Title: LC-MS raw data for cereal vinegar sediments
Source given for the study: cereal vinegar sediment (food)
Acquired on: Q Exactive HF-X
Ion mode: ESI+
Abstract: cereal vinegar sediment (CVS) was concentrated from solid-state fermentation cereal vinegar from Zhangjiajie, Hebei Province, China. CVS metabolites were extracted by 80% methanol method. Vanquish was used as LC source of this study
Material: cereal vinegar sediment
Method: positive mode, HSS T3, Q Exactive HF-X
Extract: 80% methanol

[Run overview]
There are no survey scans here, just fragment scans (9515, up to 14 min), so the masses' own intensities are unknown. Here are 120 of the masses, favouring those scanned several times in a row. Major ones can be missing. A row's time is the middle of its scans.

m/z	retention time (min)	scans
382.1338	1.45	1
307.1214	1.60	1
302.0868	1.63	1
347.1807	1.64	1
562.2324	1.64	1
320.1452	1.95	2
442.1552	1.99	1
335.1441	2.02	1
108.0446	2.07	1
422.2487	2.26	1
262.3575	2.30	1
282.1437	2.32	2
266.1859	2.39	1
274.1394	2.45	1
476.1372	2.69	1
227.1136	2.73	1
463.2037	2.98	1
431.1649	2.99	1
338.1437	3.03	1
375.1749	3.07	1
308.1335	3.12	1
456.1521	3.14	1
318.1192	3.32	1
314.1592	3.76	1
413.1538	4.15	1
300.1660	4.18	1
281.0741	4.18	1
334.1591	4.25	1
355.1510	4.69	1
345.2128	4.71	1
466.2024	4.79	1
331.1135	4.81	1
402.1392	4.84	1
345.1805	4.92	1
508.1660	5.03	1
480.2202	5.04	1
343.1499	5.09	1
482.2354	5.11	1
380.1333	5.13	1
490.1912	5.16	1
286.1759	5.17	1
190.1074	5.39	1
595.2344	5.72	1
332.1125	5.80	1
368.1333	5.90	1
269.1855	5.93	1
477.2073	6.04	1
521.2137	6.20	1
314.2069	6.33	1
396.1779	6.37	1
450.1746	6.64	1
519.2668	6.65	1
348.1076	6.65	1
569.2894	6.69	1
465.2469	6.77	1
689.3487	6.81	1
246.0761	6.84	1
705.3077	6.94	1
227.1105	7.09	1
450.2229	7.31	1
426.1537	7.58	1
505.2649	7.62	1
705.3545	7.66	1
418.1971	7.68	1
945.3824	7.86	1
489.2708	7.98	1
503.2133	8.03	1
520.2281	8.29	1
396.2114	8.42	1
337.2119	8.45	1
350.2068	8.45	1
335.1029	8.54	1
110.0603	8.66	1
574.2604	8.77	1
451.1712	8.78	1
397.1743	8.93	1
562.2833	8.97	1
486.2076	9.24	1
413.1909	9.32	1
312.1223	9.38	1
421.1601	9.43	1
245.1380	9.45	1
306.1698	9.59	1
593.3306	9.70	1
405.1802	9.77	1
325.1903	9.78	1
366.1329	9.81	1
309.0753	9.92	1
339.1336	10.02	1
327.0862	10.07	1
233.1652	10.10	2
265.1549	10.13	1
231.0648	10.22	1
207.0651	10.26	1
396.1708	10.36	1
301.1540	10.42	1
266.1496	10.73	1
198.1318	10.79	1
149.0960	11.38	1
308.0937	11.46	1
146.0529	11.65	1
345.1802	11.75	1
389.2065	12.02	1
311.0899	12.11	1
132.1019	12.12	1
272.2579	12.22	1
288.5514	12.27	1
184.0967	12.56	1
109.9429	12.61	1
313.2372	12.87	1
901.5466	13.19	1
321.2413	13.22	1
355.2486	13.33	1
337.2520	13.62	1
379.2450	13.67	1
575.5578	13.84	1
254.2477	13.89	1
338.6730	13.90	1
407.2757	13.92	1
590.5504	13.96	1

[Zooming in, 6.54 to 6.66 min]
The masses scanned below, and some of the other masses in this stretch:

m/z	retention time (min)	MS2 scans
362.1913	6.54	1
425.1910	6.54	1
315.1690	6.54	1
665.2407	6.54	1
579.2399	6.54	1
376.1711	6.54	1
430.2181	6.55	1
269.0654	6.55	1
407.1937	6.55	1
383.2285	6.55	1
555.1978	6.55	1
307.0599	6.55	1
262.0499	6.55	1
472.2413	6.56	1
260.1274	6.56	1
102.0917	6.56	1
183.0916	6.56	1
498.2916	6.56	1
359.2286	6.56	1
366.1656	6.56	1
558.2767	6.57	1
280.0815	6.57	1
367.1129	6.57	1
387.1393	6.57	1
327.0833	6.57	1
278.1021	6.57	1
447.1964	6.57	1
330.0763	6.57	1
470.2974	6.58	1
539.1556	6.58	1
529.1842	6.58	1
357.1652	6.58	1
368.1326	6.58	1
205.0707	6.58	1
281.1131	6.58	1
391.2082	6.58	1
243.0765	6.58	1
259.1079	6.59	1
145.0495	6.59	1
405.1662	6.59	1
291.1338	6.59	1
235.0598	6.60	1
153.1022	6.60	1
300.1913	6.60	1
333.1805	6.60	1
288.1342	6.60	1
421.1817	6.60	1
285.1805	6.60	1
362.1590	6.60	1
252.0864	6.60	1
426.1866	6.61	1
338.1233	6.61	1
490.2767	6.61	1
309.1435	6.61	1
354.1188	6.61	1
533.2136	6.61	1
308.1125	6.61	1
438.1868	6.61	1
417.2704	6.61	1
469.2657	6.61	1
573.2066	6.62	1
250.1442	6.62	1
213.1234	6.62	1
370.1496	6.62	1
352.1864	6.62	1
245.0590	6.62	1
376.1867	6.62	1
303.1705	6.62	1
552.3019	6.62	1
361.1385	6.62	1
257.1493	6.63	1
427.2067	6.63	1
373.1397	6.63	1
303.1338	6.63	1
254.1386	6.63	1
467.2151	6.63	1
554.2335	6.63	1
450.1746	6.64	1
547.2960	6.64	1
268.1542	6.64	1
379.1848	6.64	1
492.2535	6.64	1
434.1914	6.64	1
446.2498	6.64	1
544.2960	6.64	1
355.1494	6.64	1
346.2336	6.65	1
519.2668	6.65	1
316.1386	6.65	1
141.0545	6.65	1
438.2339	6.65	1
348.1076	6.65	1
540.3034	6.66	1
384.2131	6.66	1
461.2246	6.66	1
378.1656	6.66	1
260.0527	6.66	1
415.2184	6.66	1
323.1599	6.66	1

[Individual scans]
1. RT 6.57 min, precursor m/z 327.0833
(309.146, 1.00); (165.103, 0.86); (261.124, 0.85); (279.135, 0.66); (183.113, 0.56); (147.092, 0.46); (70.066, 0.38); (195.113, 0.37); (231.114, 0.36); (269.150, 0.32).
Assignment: By mass alone: 165.103 C9H13N2O+, 70.066 C4H8N+. Commonly read as 70.066 (proline immonium), though other structures fit. No confident formula. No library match.

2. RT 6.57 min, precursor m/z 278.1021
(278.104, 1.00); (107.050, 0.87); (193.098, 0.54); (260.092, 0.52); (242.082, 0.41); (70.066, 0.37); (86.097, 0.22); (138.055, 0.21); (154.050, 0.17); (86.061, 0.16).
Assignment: Ion formula C14H16NO5+; adduct and structure open.
Assigned peaks: 278.104 precursor; 260.092 C14H14NO4+ loss of H2O; 242.082 C14H12NO3+ loss of 2 H2O; 154.050 C7H8NO3+; 138.055 C7H8NO2+; 107.050 C7H7O+; 86.061 C4H8NO+; 70.066 C4H8N+

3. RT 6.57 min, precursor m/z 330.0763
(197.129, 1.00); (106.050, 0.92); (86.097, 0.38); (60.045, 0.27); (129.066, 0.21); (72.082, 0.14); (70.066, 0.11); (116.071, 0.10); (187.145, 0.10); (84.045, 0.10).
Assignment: By mass alone: 129.066 C5H9N2O2+, 116.071 C5H10NO2+, 106.050 C3H8NO3+, 86.097 C5H12N+, 84.045 C4H6NO+, 72.082 C4H10N+, 70.066 C4H8N+, 60.045 C2H6NO+. Commonly read as 86.097 (leucine or isoleucine immonium), though other structures fit. No confident formula. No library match.

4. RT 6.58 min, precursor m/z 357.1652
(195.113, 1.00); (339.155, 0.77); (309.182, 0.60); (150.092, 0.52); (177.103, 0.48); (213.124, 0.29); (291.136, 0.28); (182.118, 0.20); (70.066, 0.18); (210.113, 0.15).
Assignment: Ion formula C16H25N2O7+; adduct and structure open.
Assigned peaks: 291.136 C15H19N2O4+; 213.124 C10H17N2O3+; 210.113 C11H16NO3+; 195.113 C10H15N2O2+; 182.118 C10H16NO2+; 177.103 C10H13N2O+; 150.092 C9H12NO+; 70.066 C4H8N+

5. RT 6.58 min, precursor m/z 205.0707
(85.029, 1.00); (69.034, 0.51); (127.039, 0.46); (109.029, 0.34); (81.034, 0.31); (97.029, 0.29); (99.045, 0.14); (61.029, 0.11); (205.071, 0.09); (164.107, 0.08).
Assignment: Ion formula C8H13O6+; adduct and structure open.
Assigned peaks: 205.071 precursor; 127.039 C6H7O3+ loss of C2H6O3; 109.029 C6H5O2+; 99.045 C5H7O2+; 97.029 C5H5O2+; 85.029 C4H5O2+; 81.034 C5H5O+; 69.034 C4H5O+; 61.029 C2H5O2+

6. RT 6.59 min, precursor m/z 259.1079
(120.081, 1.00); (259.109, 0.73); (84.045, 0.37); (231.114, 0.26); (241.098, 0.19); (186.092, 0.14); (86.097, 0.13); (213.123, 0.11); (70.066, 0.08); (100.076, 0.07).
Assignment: Ion formula C14H15N2O3+; adduct and structure open.
Assigned peaks: 259.109 precursor; 241.098 C14H13N2O2+ loss of H2O; 231.114 C13H15N2O2+ loss of CO; 186.092 C12H12NO+ loss of C2H3NO2; 120.081 C8H10N+; 100.076 C5H10NO+; 84.045 C4H6NO+; 70.066 C4H8N+

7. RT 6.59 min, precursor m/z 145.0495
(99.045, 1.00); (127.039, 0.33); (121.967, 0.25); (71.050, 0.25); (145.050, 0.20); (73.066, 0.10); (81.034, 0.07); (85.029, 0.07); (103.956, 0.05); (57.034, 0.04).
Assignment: Ion formula C6H9O4+; adduct and structure open.
Assigned peaks: 145.050 precursor; 127.039 C6H7O3+ loss of H2O; 99.045 C5H7O2+ loss of CH2O2; 85.029 C4H5O2+ loss of C2H4O2; 81.034 C5H5O+ loss of CH2O2 + H2O; 73.066 C4H9O+ loss of C2O3; 71.050 C4H7O+ loss of C2H2O3; 57.034 C3H5O+ loss of C3H4O3

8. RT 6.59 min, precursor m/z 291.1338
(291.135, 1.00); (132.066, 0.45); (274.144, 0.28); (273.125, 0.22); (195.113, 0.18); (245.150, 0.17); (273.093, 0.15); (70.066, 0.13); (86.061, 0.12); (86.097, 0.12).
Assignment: Ion formula C15H19N2O4+; adduct and structure open.
Assigned peaks: 291.135 precursor; 273.125 C15H17N2O3+ loss of H2O; 195.113 C10H15N2O2+ loss of C5H4O2; 132.066 C5H10NO3+; 86.097 C5H12N+; 86.061 C4H8NO+; 70.066 C4H8N+

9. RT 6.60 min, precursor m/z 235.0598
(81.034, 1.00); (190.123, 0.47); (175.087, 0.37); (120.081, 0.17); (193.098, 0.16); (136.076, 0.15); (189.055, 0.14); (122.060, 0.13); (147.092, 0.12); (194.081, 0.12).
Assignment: Precursor loses CH2O2 to 189.055. By mass alone: 81.034 C5H5O+. No confident formula. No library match.

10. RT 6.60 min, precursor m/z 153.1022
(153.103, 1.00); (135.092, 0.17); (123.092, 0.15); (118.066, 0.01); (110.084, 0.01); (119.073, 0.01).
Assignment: Ion formula C8H13N2O+; adduct and structure open.
Assigned peaks: 153.103 precursor; 135.092 C8H11N2+ loss of H2O; 123.092 C7H11N2+ loss of CH2O; 118.066 C8H8N+ loss of H2O + NH3

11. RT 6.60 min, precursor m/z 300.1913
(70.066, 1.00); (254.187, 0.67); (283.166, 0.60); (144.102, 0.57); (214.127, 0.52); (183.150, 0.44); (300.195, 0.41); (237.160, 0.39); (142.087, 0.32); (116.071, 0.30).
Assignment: Ion C14H26N3O4+, likely [M+H]+ of C14H25N3O4; structure open.
Assigned peaks: 300.195 precursor; 283.166 C14H23N2O4+ loss of NH3; 254.187 C13H24N3O2+ loss of CH2O2; 237.160 C13H21N2O2+ loss of CH5NO2; 183.150 C10H19N2O+; 144.102 C7H14NO2+; 142.087 C7H12NO2+; 116.071 C5H10NO2+; 70.066 C4H8N+

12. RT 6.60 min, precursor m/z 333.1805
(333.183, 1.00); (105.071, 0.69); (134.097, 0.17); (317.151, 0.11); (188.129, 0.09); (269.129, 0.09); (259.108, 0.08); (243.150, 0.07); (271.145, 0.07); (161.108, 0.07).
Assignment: Tentative composition C18H25N2O4+.
Assigned peaks: 333.183 precursor; 317.151 C17H21N2O4+ loss of CH4; 271.145 C16H19N2O2+ loss of C2H6O2; 269.129 C16H17N2O2+; 259.108 C14H15N2O3+ loss of C4H10O; 243.150 C15H19N2O+ loss of C3H6O3; 188.129 C9H18NO3+; 161.108 C10H13N2+; 134.097 C9H12N+; 105.071 C8H9+

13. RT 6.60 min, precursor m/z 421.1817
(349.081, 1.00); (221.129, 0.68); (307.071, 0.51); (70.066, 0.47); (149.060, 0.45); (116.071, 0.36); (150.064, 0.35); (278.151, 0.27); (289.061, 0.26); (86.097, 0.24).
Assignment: By mass alone: 116.071 C5H10NO2+, 86.097 C5H12N+, 70.066 C4H8N+. Commonly read as 86.097 (leucine or isoleucine immonium), 70.066 (proline immonium), though other structures fit. No confident formula. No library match.

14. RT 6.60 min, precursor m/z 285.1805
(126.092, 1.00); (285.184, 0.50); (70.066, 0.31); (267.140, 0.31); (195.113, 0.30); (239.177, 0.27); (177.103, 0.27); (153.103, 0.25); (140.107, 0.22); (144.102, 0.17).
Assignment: Ion C14H25N2O4+, likely [M+H]+ of C14H24N2O4; structure open.
Assigned peaks: 285.184 precursor; 239.177 C13H23N2O2+ loss of CH2O2; 195.113 C10H15N2O2+ loss of C4H10O2; 153.103 C8H13N2O+; 144.102 C7H14NO2+; 140.107 C8H14NO+; 126.092 C7H12NO+; 70.066 C4H8N+

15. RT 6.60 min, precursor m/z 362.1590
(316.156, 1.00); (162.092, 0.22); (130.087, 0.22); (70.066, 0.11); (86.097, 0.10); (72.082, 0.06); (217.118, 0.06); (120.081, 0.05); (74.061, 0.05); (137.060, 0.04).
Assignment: Tentative composition C19H24NO6+.
Assigned peaks: 316.156 C18H22NO4+ loss of CH2O2; 162.092 C10H12NO+; 137.060 C8H9O2+; 130.087 C6H12NO2+; 120.081 C8H10N+; 86.097 C5H12N+; 74.061 C3H8NO+; 72.082 C4H10N+; 70.066 C4H8N+

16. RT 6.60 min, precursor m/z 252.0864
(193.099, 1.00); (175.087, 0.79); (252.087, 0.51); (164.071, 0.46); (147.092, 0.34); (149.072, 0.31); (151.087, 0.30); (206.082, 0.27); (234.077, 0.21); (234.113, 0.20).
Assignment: Tentative composition C12H14NO5+. Some main peaks are unassigned, so the spectrum may be mixed.

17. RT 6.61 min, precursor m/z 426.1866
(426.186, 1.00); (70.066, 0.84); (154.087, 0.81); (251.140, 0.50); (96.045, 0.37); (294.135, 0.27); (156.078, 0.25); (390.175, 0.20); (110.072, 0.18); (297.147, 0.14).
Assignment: Precursor loses C5H7NO3 to 297.147. Tentative formulas, best first: C19H28N3O8+ 0.61. If right, neutral C19H27N3O8, [M+H]+. Under C19H28N3O8+: fragments: 297.147 C14H21N2O5+, 294.135 C15H20NO5+, 251.140 C13H19N2O3+, 156.078 C6H10N3O2+, 154.087 C8H12NO2+, 110.072 C5H8N3+, 96.045 C5H6NO+, 70.066 C4H8N+. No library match.

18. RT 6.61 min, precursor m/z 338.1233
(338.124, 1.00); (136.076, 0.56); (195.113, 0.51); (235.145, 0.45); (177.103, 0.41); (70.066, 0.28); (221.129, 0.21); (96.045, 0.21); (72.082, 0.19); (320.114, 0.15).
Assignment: Ion formula C16H20NO7+; adduct and structure open. This ion alone may not settle the call.
Assigned peaks: 338.124 precursor; 320.114 C16H18NO6+ loss of H2O; 136.076 C8H10NO+; 96.045 C5H6NO+; 72.082 C4H10N+; 70.066 C4H8N+

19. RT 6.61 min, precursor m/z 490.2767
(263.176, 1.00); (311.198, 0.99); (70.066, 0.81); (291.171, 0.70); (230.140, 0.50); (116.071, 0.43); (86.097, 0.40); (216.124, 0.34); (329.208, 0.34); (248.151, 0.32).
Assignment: By mass alone: 116.071 C5H10NO2+, 86.097 C5H12N+, 70.066 C4H8N+. Commonly read as 86.097 (leucine or isoleucine immonium), 70.066 (proline immonium), though other structures fit. No confident formula. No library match.

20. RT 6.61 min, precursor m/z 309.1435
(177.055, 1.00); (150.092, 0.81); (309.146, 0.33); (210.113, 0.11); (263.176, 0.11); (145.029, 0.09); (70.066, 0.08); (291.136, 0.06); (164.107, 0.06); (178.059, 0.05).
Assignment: Ion formula C15H21N2O5+; adduct and structure open.
Assigned peaks: 309.146 precursor; 291.136 C15H19N2O4+ loss of H2O; 210.113 C11H16NO3+ loss of C4H5NO2; 177.055 C10H9O3+; 164.107 C10H14NO+; 150.092 C9H12NO+; 145.029 C9H5O2+; 70.066 C4H8N+

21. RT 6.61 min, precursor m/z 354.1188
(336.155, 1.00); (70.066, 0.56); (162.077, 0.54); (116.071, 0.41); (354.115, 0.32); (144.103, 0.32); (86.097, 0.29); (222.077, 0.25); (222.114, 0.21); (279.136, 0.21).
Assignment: Tentative composition C16H20NO8+. This scan alone may not settle the call.
Assigned peaks: 222.114 C12H16NO3+; 222.077 C11H12NO4+; 162.077 C6H12NO4+; 144.103 C7H14NO2+; 116.071 C5H10NO2+; 86.097 C5H12N+; 70.066 C4H8N+

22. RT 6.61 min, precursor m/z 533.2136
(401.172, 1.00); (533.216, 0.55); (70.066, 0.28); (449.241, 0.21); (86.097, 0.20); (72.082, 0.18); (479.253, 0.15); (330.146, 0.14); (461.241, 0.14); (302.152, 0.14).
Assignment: Precursor loses C5H8O4 to 401.172. By mass alone: 86.097 C5H12N+, 72.082 C4H10N+, 70.066 C4H8N+. Commonly read as 86.097 (leucine or isoleucine immonium), 70.066 (proline immonium), though other structures fit. No confident formula. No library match.

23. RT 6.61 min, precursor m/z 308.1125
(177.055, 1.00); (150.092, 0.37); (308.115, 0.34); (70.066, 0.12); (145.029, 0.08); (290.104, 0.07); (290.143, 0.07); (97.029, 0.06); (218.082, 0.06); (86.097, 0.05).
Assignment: Ion formula C15H18NO6+; adduct and structure open.
Assigned peaks: 308.115 precursor; 290.104 C15H16NO5+ loss of H2O; 218.082 C12H12NO3+ loss of C3H6O3; 177.055 C10H9O3+; 150.092 C9H12NO+; 145.029 C9H5O2+; 97.029 C5H5O2+; 86.097 C5H12N+; 70.066 C4H8N+

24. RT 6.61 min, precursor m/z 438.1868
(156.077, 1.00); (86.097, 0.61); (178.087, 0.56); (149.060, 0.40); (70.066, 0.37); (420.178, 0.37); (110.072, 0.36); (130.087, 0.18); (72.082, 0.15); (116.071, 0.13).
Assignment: Tentative composition C20H28N3O8+. This ion alone may not settle the call.
Assigned peaks: 420.178 C20H26N3O7+ loss of H2O; 178.087 C10H12NO2+; 156.077 C6H10N3O2+; 149.060 C9H9O2+; 130.087 C6H12NO2+; 116.071 C5H10NO2+; 110.072 C5H8N3+; 86.097 C5H12N+; 72.082 C4H10N+; 70.066 C4H8N+

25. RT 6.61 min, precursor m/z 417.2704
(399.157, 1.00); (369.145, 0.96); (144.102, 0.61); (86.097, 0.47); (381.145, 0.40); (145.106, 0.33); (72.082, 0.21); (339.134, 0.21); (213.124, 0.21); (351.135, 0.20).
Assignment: Tentative composition C19H37N4O6+. This ion alone may not settle the call.

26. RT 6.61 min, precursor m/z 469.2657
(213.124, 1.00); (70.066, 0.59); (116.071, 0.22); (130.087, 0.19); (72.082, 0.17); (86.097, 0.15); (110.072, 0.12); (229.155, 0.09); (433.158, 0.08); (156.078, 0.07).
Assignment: Ion C22H37N4O7+, likely [M+H]+ of C22H36N4O7; structure open.
Assigned peaks: 229.155 C11H21N2O3+; 213.124 C10H17N2O3+; 156.078 C6H10N3O2+; 130.087 C6H12NO2+; 116.071 C5H10NO2+; 110.072 C5H8N3+; 86.097 C5H12N+; 72.082 C4H10N+; 70.066 C4H8N+

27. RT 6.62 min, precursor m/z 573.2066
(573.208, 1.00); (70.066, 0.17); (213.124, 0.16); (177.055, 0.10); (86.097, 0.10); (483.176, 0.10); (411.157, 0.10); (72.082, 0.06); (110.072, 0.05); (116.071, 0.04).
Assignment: Precursor loses C6H10O5 to 411.157. By mass alone: 116.071 C5H10NO2+, 110.072 C5H8N3+, 86.097 C5H12N+, 72.082 C4H10N+, 70.066 C4H8N+. Commonly read as 110.072 (histidine immonium), 86.097 (leucine or isoleucine immonium), 70.066 (proline immonium), though other structures fit. No confident formula. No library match.

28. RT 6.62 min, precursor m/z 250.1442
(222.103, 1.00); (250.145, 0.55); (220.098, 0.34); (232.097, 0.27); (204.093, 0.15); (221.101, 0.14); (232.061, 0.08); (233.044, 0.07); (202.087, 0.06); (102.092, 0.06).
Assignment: Tentative composition C14H20NO3+. This ion alone may not settle the call.

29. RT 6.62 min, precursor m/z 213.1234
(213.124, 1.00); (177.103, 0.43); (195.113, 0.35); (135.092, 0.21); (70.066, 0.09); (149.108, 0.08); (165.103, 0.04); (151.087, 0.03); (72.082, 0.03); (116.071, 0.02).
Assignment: Ion formula C10H17N2O3+; adduct and structure open. May be an in-source fragment.
Assigned peaks: 213.124 precursor; 195.113 C10H15N2O2+ loss of H2O; 177.103 C10H13N2O+ loss of 2 H2O; 165.103 C9H13N2O+ loss of CH4O2; 151.087 C8H11N2O+ loss of C2H6O2; 149.108 C9H13N2+ loss of CH2O2 + H2O; 135.092 C8H11N2+ loss of C2H6O3; 116.071 C5H10NO2+ loss of C5H7NO; 72.082 C4H10N+; 70.066 C4H8N+

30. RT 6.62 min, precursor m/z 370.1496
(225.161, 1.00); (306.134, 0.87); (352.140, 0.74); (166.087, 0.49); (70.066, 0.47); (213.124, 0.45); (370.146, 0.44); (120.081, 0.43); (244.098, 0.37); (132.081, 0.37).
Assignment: Ion C17H24NO8+, likely [M+H]+ of C17H23NO8; structure open.
Assigned peaks: 352.140 C17H22NO7+ loss of H2O; 306.134 C16H20NO5+ loss of CH2O2 + H2O; 244.098 C14H14NO3+; 166.087 C9H12NO2+; 132.081 C9H10N+; 120.081 C8H10N+; 70.066 C4H8N+

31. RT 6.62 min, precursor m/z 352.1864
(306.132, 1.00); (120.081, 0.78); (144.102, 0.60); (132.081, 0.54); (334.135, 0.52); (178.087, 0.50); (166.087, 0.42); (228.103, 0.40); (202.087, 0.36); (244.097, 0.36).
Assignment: Tentative composition C17H26N3O5+. This scan alone may not settle the call.
Assigned peaks: 244.097 C14H14NO3+; 228.103 C14H14NO2+; 202.087 C12H12NO2+; 178.087 C10H12NO2+; 166.087 C9H12NO2+; 144.102 C7H14NO2+; 132.081 C9H10N+; 120.081 C8H10N+

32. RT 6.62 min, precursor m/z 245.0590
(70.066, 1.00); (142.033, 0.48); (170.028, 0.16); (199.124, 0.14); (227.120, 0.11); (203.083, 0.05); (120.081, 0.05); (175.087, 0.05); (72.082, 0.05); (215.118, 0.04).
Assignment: Tentative composition C9H13N2O4S+.
Assigned peaks: 170.028 C7H8NO2S+ loss of C2H5NO2; 142.033 C6H8NOS+; 120.081 C8H10N+; 72.082 C4H10N+; 70.066 C4H8N+

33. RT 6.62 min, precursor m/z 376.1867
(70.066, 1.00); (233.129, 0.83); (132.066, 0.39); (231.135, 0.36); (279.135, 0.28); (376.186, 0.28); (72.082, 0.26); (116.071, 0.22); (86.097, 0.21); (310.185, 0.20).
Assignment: [M+H]+ of C19H25N3O5; a weak lead is Pro-Tyr-Pro, O=C(NC(Cc1ccc(O)cc1)C(=O)N1CCCC1C(=O)O)C1CCCN1 or something close to it.
Assigned peaks: 376.186 precursor; 279.135 C14H19N2O4+ loss of C5H7NO; 233.129 C13H17N2O2+; 231.135 C10H19N2O4+; 132.066 C5H10NO3+; 116.071 C5H10NO2+; 86.097 C5H12N+; 72.082 C4H10N+; 70.066 C4H8N+
Structure candidates for C19H25N3O5 [M+H]+, most likely first: Pro-Tyr-Pro, O=C(NC(Cc1ccc(O)cc1)C(=O)N1CCCC1C(=O)O)C1CCCN1 (17%); other (83%)

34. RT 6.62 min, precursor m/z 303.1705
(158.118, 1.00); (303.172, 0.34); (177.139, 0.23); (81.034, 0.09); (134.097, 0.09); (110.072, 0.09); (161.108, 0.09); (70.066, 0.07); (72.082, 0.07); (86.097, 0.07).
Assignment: Tentative composition C17H23N2O3+.
Assigned peaks: 303.172 precursor; 177.139 C11H17N2+; 161.108 C10H13N2+; 158.118 C8H16NO2+; 134.097 C9H12N+; 86.097 C5H12N+; 81.034 C5H5O+; 72.082 C4H10N+; 70.066 C4H8N+

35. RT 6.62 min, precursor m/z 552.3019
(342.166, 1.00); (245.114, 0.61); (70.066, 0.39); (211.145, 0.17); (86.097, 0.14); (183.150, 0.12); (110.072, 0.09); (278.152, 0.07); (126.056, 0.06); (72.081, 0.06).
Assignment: Ion C26H42N5O8+, likely [M+H]+ of C26H41N5O8; structure open.
Assigned peaks: 342.166 C15H24N3O6+; 278.152 C14H20N3O3+; 245.114 C10H17N2O5+; 211.145 C11H19N2O2+; 183.150 C10H19N2O+; 126.056 C6H8NO2+; 110.072 C5H8N3+; 86.097 C5H12N+; 72.081 C4H10N+; 70.066 C4H8N+

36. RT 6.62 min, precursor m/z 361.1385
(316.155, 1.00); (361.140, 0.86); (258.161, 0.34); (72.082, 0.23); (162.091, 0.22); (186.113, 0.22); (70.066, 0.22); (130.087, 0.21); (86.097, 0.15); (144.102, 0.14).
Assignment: Tentative composition C18H21N2O6+. This ion alone may not settle the call.
Assigned peaks: 361.140 precursor; 186.113 C9H16NO3+; 162.091 C10H12NO+; 144.102 C7H14NO2+; 130.087 C6H12NO2+; 86.097 C5H12N+; 72.082 C4H10N+; 70.066 C4H8N+

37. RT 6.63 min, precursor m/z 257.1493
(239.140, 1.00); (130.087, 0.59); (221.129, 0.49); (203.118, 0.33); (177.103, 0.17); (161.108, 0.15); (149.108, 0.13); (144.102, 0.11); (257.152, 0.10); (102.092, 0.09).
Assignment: Ion formula C12H21N2O4+; adduct and structure open. This ion alone may not settle the call.
Assigned peaks: 257.152 precursor; 239.140 C12H19N2O3+ loss of H2O; 221.129 C12H17N2O2+ loss of 2 H2O; 203.118 C12H15N2O+ loss of 3 H2O; 177.103 C10H13N2O+; 161.108 C10H13N2+; 149.108 C9H13N2+; 144.102 C7H14NO2+; 130.087 C6H12NO2+; 102.092 C5H12NO+

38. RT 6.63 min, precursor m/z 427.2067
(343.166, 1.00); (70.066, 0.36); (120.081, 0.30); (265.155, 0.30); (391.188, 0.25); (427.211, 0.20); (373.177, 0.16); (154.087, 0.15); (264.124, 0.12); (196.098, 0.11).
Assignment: Ion C20H31N2O8+, likely [M+H]+ of C20H30N2O8; structure open.
Assigned peaks: 427.211 precursor; 391.188 C20H27N2O6+ loss of 2 H2O; 373.177 C20H25N2O5+ loss of 3 H2O; 343.166 C19H23N2O4+; 265.155 C14H21N2O3+; 264.124 C14H18NO4+; 196.098 C10H14NO3+; 154.087 C8H12NO2+; 120.081 C8H10N+; 70.066 C4H8N+
Structure candidates for C20H30N2O8 [M+H]+, most likely first: CC(C)C(NC(=O)C(Cc1ccccc1)NCC(=O)C(O)C(O)C(O)CO)C(=O)O (in silico) (13%); other (87%)

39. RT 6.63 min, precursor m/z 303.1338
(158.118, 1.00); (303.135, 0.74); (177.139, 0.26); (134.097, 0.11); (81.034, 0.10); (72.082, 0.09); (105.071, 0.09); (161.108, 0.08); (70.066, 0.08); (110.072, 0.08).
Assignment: Tentative composition C16H19N2O4+.

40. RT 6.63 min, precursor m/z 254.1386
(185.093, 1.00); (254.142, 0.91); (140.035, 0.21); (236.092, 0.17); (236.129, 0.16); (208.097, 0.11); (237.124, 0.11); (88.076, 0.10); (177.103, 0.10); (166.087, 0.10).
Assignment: Precursor loses H2O to 236.129, C2H6O to 208.097. By mass alone: 140.035 C6H6NO3+, 88.076 C4H10NO+. No confident formula. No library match.

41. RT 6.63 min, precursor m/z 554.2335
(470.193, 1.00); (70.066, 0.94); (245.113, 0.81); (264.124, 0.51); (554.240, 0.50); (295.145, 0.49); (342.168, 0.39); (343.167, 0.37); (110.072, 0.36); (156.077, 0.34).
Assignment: Ion C25H36N3O11+, likely [M+H]+ of C25H35N3O11; structure open. Class: Carboxylic acids and derivatives.
Assigned peaks: 554.240 precursor; 470.193 C24H28N3O7+; 343.167 C19H23N2O4+; 342.168 C15H24N3O6+; 295.145 C18H19N2O2+; 264.124 C14H18NO4+; 156.077 C6H10N3O2+; 110.072 C5H8N3+; 70.066 C4H8N+

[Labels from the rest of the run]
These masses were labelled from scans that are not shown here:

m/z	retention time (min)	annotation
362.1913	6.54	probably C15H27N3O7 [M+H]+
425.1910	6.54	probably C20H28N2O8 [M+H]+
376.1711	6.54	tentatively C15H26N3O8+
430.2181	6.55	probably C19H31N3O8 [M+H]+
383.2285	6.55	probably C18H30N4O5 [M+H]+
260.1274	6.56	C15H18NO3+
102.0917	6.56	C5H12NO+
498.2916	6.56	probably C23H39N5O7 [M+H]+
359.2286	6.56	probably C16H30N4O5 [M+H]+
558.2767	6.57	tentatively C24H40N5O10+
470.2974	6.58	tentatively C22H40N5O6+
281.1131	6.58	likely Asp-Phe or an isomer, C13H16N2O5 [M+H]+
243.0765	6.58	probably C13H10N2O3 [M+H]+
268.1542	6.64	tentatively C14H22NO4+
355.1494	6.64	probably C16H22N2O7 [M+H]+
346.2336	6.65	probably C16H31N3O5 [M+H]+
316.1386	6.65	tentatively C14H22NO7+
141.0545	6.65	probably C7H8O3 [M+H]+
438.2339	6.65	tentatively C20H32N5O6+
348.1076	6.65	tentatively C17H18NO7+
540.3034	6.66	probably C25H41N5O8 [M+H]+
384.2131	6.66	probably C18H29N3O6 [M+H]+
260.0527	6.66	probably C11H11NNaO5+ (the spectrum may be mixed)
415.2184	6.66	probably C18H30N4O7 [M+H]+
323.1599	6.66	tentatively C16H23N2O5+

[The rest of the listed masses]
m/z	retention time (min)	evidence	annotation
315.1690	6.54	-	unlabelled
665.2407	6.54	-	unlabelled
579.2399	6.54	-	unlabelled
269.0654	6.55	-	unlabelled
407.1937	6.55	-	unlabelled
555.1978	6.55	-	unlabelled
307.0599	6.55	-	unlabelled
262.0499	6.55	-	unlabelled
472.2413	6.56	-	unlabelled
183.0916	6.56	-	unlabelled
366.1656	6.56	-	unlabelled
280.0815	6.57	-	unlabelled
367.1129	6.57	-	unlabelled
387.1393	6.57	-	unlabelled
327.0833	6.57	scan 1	unlabelled
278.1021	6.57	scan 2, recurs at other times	C14H16NO5+ (perhaps background, or a peak's tail)
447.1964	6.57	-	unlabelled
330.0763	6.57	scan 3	unlabelled
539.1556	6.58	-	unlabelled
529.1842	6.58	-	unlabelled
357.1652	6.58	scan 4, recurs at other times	C16H25N2O7+ (perhaps background, or a peak's tail)
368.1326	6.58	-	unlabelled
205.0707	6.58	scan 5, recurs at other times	C8H13O6+ (perhaps background, or a peak's tail)
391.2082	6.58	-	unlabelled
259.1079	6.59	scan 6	C14H15N2O3+
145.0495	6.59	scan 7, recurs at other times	C6H9O4+ (perhaps background, or a peak's tail)
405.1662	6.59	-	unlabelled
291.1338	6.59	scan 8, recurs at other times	C15H19N2O4+ (perhaps background, or a peak's tail)
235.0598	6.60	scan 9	unlabelled
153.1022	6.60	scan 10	C8H13N2O+
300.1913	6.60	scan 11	probably C14H25N3O4 [M+H]+
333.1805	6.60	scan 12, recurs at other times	tentatively C18H25N2O4+ (perhaps background, or a peak's tail)
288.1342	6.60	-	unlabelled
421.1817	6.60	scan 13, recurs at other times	unlabelled (perhaps background, or a peak's tail)
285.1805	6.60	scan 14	probably C14H24N2O4 [M+H]+
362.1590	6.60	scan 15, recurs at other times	tentatively C19H24NO6+ (perhaps background, or a peak's tail)
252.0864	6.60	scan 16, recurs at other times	tentatively C12H14NO5+ (the spectrum may be mixed) (perhaps background, or a peak's tail)
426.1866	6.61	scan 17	unlabelled
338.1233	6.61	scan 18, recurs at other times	probably C16H20NO7+ (perhaps background, or a peak's tail)
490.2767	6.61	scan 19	unlabelled
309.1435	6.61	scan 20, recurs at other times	C15H21N2O5+ (perhaps background, or a peak's tail)
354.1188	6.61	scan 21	tentatively C16H20NO8+
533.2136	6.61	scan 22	unlabelled
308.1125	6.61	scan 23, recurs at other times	C15H18NO6+ (perhaps background, or a peak's tail)
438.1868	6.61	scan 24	tentatively C20H28N3O8+
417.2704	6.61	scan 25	tentatively C19H37N4O6+
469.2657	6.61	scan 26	probably C22H36N4O7 [M+H]+
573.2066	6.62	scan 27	unlabelled
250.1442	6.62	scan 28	tentatively C14H20NO3+
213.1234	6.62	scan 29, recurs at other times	C10H17N2O3+ (perhaps background, or a peak's tail)
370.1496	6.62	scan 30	probably C17H23NO8 [M+H]+
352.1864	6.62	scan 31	tentatively C17H26N3O5+
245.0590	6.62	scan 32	tentatively C9H13N2O4S+
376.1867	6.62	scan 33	tentatively Pro-Tyr-Pro or an isomer, C19H25N3O5 [M+H]+
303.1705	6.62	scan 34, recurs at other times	tentatively C17H23N2O3+ (perhaps background, or a peak's tail)
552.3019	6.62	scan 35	probably C26H41N5O8 [M+H]+
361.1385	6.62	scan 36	tentatively C18H21N2O6+
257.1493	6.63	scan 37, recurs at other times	probably C12H21N2O4+ (perhaps background, or a peak's tail)
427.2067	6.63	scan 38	probably C20H30N2O8 [M+H]+
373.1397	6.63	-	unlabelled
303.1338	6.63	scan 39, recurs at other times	tentatively C16H19N2O4+ (perhaps background, or a peak's tail)
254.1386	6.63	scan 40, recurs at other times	unlabelled (perhaps background, or a peak's tail)
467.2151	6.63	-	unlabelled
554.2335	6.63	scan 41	probably C25H35N3O11 [M+H]+
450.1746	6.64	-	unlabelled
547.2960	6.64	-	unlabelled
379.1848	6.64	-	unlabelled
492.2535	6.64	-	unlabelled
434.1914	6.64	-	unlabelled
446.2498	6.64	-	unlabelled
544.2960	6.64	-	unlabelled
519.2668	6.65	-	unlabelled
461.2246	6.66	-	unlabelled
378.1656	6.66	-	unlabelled